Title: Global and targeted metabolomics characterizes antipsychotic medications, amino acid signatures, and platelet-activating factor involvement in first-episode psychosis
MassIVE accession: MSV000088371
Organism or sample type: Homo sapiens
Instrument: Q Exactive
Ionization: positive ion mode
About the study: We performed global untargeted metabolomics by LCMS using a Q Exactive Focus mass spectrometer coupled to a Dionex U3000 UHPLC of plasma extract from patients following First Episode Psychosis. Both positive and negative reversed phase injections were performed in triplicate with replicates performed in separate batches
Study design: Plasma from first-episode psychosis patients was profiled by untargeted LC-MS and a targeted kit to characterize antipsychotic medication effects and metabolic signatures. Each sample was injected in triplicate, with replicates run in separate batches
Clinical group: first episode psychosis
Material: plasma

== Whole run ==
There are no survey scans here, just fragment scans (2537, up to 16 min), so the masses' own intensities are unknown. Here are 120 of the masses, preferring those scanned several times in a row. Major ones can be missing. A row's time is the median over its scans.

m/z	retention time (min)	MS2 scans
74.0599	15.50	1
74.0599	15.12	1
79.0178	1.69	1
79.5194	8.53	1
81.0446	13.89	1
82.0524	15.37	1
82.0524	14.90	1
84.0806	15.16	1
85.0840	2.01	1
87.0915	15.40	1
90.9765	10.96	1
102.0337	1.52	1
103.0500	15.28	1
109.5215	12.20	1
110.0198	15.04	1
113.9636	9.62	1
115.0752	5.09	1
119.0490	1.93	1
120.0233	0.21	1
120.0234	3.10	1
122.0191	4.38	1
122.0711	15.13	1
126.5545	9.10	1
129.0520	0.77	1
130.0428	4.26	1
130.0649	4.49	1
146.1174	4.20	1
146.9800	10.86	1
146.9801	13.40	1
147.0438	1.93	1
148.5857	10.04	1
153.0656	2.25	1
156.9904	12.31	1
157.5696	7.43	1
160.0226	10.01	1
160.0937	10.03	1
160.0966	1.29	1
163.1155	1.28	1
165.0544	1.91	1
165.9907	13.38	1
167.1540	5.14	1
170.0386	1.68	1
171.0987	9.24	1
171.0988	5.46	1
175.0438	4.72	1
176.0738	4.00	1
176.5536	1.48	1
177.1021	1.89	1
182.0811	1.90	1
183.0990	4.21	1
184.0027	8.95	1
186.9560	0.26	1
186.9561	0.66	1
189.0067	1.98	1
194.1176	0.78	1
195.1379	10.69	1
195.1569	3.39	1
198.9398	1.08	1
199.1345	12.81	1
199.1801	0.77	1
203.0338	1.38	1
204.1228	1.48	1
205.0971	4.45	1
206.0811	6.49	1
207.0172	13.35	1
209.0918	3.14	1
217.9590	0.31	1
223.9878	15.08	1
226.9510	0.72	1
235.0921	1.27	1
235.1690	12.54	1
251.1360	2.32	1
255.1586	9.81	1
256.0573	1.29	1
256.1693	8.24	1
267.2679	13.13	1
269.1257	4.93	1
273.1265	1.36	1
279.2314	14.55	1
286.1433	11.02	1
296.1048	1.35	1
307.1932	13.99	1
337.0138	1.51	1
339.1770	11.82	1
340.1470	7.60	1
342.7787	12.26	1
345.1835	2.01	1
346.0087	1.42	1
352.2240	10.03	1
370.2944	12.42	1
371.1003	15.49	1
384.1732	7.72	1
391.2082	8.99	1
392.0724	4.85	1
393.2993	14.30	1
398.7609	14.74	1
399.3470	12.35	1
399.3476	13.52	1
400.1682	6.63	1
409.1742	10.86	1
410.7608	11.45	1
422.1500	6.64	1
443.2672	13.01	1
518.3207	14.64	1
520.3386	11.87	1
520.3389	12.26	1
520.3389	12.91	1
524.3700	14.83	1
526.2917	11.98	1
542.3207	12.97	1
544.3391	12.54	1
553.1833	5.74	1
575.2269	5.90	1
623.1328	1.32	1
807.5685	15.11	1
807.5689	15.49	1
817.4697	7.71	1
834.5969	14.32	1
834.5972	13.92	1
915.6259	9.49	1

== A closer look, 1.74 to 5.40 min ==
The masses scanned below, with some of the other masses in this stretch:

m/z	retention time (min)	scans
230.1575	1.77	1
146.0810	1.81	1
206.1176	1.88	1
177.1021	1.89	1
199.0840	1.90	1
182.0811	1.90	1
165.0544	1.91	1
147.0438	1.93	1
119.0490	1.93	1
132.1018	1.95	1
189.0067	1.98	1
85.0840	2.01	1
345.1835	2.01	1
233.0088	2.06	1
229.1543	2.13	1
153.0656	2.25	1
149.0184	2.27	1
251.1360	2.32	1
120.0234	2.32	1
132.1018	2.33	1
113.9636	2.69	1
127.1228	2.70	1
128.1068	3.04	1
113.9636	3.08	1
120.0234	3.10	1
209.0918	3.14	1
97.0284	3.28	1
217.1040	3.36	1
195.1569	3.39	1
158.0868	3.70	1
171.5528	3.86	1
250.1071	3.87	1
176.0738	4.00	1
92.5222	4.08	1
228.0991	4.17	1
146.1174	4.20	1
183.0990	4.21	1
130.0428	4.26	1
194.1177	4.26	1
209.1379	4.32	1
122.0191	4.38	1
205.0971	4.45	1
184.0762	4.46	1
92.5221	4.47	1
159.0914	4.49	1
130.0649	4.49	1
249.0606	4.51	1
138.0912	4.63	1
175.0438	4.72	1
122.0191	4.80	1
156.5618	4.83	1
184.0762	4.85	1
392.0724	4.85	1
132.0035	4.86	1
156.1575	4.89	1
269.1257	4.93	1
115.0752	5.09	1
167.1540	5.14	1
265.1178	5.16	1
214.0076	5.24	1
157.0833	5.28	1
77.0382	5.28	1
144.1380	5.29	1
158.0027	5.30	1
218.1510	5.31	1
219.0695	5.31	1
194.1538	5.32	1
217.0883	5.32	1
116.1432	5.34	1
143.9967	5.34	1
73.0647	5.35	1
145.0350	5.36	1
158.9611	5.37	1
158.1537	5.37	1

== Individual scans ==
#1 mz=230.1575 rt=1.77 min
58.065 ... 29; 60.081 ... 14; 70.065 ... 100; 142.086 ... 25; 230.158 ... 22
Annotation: Ion formula C11H21N2O3+; adduct and structure open. The selected precursor is its M+1 isotope peak. Estimated probability 0.98.

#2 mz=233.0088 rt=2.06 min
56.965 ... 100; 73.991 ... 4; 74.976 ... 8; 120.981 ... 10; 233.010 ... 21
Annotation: Reads as inorganic or metal-containing ion. Estimated probability 0.80.

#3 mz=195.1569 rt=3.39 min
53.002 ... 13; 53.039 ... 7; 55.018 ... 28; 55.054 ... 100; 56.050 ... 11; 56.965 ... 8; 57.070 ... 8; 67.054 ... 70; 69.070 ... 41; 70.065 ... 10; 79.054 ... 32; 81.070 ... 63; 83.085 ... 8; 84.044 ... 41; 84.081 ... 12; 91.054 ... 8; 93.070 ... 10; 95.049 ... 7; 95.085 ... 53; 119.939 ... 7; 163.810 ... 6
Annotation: Ion formula C12H20NO+; adduct and structure open. The selected precursor is its M+1 isotope peak. Estimated probability 0.94.

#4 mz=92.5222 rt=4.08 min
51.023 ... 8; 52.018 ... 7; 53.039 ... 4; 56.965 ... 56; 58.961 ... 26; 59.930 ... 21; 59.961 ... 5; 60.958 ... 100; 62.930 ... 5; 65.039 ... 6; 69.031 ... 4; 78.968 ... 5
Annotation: Not annotated.

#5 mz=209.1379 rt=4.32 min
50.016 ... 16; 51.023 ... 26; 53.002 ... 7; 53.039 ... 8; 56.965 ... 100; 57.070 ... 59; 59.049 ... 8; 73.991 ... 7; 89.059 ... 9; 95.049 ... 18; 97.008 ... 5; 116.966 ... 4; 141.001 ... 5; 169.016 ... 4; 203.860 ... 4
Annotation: By mass alone: 89.059 C4H9O2+, 59.049 C3H7O+, 57.070 C4H9+, 53.039 C4H5+, 51.023 C4H3+.

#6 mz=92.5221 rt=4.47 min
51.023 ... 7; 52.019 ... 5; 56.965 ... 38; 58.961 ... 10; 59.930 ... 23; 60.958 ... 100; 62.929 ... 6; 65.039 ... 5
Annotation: Unknown.

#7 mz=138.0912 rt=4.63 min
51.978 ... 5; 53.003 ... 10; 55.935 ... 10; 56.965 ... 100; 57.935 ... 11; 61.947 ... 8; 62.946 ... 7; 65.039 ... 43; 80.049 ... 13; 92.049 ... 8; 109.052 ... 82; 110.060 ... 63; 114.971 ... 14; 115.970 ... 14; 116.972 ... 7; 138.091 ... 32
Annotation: Ion formula C8H12NO+; adduct and structure open. This scan alone may not settle the call. Estimated probability 0.96.
Peak assignments: m/z 53.003 C3HO+; m/z 65.039 C5H5+; m/z 80.049 C5H6N+; m/z 92.049 C6H6N+; m/z 109.052 C6H7NO+•; m/z 110.060 C6H8NO+; m/z 138.091 C8H12NO+ (precursor)

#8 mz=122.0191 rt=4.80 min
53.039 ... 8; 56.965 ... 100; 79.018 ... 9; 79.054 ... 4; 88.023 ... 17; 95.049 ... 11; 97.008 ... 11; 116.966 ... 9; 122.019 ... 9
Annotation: No confident match or formula.

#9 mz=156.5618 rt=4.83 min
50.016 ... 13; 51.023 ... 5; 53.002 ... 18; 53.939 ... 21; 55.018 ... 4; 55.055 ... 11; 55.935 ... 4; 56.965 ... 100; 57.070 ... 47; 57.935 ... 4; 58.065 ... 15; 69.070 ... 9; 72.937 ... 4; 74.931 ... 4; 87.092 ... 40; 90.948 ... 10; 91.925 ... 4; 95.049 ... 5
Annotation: Unassigned.

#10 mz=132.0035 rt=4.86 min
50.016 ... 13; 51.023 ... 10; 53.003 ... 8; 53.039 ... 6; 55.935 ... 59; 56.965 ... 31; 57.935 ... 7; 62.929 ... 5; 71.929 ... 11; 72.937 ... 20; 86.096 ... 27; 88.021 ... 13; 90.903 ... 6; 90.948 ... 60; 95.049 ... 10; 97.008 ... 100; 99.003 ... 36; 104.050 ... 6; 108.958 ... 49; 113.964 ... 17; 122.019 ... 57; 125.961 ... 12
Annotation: No confident match or formula.

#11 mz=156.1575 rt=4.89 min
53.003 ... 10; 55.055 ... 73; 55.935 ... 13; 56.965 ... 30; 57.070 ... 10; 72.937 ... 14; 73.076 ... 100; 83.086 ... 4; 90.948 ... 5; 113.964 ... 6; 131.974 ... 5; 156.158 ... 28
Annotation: Unassigned.

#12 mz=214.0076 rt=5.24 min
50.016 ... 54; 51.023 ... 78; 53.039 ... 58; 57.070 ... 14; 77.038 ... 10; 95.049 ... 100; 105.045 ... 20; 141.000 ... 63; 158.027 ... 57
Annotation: Formula candidates: C9H9ClNOS+ 0.36; C8H9NO2PS+ 0.15.

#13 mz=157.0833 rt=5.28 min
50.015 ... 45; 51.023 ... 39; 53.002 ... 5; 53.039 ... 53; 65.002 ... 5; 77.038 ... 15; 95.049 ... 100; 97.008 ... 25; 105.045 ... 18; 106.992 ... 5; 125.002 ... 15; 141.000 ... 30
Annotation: Best ion formula, uncertain: C6H14NaO3+. This spectrum alone may not be enough to confirm it.

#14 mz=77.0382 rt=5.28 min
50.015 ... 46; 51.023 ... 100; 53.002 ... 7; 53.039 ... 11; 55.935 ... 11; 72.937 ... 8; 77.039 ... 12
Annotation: Best ion formula, uncertain: C6H5+. Estimated probability 0.67.
Chance of each structure for C6H6O [M+H-H2O]+: Phenol, Oc1ccccc1, p=0.40; none of these, p=0.60
Peak assignments: m/z 50.015 C4H2+•; m/z 51.023 C4H3+; m/z 77.039 C6H5+ (precursor)

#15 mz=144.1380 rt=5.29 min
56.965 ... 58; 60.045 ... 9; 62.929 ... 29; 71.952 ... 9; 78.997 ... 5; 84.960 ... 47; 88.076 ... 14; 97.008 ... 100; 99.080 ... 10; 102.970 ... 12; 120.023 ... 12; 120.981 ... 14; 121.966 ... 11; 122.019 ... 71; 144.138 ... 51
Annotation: Ion formula C8H18NO+; adduct and structure open. This scan alone may not settle the call. Much of the strong signal is not assigned to this ion.

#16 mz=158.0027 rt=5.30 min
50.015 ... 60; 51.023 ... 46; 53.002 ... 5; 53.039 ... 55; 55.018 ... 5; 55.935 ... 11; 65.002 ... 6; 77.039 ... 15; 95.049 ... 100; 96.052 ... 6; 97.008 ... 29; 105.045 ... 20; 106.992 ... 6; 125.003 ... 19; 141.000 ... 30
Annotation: By mass alone: 53.039 C4H5+, 51.023 C4H3+.

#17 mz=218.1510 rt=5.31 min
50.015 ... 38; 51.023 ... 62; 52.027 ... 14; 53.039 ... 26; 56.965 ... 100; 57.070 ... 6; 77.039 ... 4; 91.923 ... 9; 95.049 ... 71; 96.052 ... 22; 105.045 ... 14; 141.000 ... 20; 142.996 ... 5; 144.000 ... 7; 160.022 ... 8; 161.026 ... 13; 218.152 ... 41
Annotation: C12H21NNaO+; most likely C12H21NO as [M+Na]+. No structure assigned. This ion alone may not settle the call. Estimated probability 0.73.
Peak assignments: m/z 50.015 C4H2+•; m/z 51.023 C4H3+; m/z 53.039 C4H5+; m/z 57.070 C4H9+; m/z 77.039 C6H5+; m/z 95.049 C6H7O+; m/z 218.152 C12H21NNaO+ (precursor)

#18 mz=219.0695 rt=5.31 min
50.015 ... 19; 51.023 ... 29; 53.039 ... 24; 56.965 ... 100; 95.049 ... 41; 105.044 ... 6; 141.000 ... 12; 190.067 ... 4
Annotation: By mass alone: 105.044 C6H5N2+, 95.049 C6H7O+, 53.039 C4H5+, 51.023 C4H3+.

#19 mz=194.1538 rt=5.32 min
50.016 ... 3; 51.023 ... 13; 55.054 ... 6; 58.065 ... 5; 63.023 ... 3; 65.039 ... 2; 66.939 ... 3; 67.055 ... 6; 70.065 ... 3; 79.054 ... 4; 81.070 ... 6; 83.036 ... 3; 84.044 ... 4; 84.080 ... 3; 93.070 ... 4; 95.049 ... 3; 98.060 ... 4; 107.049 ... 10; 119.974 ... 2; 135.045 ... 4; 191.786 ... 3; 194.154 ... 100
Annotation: Best ion formula, uncertain: C12H20NO+. Estimated probability 0.75.
Peak assignments: m/z 50.016 C4H2+•; m/z 51.023 C4H3+; m/z 55.054 C4H7+; m/z 58.065 C3H8N+; m/z 63.023 C5H3+; m/z 65.039 C5H5+; m/z 67.055 C5H7+; m/z 70.065 C4H8N+; m/z 79.054 C6H7+; m/z 81.070 C6H9+; m/z 84.044 C4H6NO+; m/z 84.080 C5H10N+; m/z 93.070 C7H9+; m/z 95.049 C6H7O+; m/z 98.060 C5H8NO+; m/z 107.049 C7H7O+; m/z 194.154 C12H20NO+ (precursor)

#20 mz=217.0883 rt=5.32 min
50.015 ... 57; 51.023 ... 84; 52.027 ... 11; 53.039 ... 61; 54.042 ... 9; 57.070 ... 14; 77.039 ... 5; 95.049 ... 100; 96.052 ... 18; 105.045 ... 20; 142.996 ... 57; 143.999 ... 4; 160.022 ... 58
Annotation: Formula candidates: C10H17O3S+ 0.45. By mass alone: 95.049 C6H7O+, 57.070 C4H9+, 53.039 C4H5+, 51.023 C4H3+.

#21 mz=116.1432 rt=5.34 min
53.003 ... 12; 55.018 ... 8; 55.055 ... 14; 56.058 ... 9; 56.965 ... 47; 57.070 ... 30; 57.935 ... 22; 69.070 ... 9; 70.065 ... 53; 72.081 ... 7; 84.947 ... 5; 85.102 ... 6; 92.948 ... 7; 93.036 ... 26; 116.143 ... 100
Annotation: Neutral losses: CH5N to 85.102, C3H9N to 57.070. By mass alone: 85.102 C6H13+, 72.081 C4H10N+, 57.070 C4H9+.

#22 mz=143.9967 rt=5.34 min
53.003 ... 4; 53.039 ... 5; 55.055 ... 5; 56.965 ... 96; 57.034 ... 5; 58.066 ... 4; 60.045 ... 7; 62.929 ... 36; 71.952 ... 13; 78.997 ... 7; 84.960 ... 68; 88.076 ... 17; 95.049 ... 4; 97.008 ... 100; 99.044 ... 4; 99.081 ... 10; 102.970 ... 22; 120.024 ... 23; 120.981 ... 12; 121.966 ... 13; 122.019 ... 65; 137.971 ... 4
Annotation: Unknown.

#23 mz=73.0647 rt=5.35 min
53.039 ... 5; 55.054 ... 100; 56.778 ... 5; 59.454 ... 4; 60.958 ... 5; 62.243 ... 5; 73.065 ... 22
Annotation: C4H9O+; most likely C4H8O as [M+H]+. No structure assigned. Estimated probability 0.95.
Chance of each structure for C4H8O [M+H]+: Tetrahydrofuran, C1CCOC1, p=0.34; Butanone, CCC(C)=O, p=0.08; 2-methylpropanal, CC(C)C=O, p=0.06; Cyclobutanol, OC1CCC1, p=0.03; none of these, p=0.49
Peak assignments: m/z 55.054 C4H7+; m/z 73.065 C4H9O+ (precursor)

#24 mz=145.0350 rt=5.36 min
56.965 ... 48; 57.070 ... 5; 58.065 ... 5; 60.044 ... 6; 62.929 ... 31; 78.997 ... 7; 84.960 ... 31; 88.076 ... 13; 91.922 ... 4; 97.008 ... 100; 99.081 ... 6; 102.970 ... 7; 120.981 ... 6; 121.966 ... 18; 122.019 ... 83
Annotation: No annotation.

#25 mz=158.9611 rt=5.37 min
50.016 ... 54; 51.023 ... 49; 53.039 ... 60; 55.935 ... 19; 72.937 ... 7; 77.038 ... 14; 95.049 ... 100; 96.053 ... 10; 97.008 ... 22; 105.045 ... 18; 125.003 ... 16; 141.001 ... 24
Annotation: Probably not a sample metabolite as such: iron adduct ion, FeC3H5NO3+. This scan alone may not settle the call. Estimated probability 0.95.

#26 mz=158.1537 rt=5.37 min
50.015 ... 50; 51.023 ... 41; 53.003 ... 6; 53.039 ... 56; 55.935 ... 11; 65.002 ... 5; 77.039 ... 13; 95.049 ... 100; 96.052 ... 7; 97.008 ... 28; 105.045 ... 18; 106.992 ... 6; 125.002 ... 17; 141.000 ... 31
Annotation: Best ion formula, uncertain: C9H20NO+. This spectrum alone may not be enough to confirm it. Much of the strong signal is not assigned to this ion.

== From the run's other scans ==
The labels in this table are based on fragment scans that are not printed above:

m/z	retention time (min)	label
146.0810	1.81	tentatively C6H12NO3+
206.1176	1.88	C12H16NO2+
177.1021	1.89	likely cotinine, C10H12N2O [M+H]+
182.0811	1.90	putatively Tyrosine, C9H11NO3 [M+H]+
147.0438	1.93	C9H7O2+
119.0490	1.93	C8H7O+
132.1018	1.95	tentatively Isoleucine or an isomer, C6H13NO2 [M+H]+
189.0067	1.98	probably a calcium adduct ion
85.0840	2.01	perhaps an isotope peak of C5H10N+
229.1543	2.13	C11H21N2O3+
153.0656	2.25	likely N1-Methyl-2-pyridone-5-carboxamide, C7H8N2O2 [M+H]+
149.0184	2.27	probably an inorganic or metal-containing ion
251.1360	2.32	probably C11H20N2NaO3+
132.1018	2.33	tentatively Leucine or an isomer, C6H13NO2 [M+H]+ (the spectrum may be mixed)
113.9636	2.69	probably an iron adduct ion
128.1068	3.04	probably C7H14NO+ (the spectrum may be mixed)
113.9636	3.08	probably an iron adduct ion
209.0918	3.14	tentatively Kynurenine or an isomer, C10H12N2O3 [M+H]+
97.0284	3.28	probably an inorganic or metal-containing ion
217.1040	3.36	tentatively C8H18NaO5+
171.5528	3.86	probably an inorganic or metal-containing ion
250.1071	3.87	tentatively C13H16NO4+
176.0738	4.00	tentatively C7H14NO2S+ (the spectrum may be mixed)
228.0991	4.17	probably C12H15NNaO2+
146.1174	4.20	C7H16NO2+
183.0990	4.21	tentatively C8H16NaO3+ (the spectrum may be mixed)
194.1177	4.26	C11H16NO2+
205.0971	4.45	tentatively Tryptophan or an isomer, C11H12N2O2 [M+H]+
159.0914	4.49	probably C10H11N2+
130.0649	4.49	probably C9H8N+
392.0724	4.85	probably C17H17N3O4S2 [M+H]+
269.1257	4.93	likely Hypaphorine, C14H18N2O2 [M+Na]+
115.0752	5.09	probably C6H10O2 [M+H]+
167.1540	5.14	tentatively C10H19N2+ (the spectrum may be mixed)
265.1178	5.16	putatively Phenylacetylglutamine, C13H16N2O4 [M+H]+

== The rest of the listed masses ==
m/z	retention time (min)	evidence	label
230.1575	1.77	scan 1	perhaps an isotope peak of C11H21N2O3+
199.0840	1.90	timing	probably [M+Na]+ of the molecule that gives 177.1021 (likely cotinine)
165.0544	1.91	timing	probably [M+H-NH3]+ of the molecule that gives 182.0811 (putatively Tyrosine)
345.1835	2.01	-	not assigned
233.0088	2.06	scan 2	probably an inorganic or metal-containing ion
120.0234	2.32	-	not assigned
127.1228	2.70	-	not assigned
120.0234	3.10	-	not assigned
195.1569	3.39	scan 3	perhaps an isotope peak of C12H20NO+
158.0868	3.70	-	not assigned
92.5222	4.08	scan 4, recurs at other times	not assigned (perhaps background, or a peak's tail)
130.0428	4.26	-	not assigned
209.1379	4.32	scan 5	not assigned
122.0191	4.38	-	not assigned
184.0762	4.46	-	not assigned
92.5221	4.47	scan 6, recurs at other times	not assigned (perhaps background, or a peak's tail)
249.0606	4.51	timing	probably [M+2Na-H]+ of the molecule that gives 205.0971 (tentatively Tryptophan or an isomer)
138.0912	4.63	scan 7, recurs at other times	probably C8H12NO+ (perhaps background, or a peak's tail)
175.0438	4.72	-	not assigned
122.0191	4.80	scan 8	not assigned
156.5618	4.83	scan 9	not assigned
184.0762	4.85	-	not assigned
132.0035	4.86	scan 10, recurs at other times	not assigned (perhaps background, or a peak's tail)
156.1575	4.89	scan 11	not assigned
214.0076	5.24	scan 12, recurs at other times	not assigned (perhaps background, or a peak's tail)
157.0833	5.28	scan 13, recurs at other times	tentatively C6H14NaO3+ (perhaps background, or a peak's tail)
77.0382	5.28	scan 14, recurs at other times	tentatively C6H5+ (perhaps background, or a peak's tail)
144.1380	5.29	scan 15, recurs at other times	probably C8H18NO+ (the spectrum may be mixed) (perhaps background, or a peak's tail)
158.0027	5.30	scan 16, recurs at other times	not assigned (perhaps background, or a peak's tail)
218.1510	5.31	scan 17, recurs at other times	probably C12H21NO [M+Na]+ (perhaps background, or a peak's tail)
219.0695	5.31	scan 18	not assigned
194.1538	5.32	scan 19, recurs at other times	tentatively C12H20NO+ (perhaps background, or a peak's tail)
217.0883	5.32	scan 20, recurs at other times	not assigned (perhaps background, or a peak's tail)
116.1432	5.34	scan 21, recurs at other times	not assigned (perhaps background, or a peak's tail)
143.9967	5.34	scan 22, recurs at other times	not assigned (perhaps background, or a peak's tail)
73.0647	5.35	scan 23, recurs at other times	probably C4H8O [M+H]+ (perhaps background, or a peak's tail)
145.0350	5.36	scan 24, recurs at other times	not assigned (perhaps background, or a peak's tail)
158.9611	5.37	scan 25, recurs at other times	probably an iron adduct ion (perhaps background, or a peak's tail)
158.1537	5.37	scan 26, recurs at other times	tentatively C9H20NO+ (the spectrum may be mixed) (perhaps background, or a peak's tail)

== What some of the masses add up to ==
- At 1.89 min, 2 masses probably come from one molecule, likely cotinine (C10H12N2O): 177.1021 [M+H]+ and 199.0840 [M+Na]+.
- At 1.90 min, 2 masses probably come from one molecule, putatively Tyrosine (C9H11NO3): 182.0811 [M+H]+ and 165.0544 [M+H-NH3]+.
- At 4.45 min, 2 masses probably come from one molecule, tentatively Tryptophan or an isomer (C11H12N2O2): 205.0971 [M+H]+ and 249.0606 [M+2Na-H]+.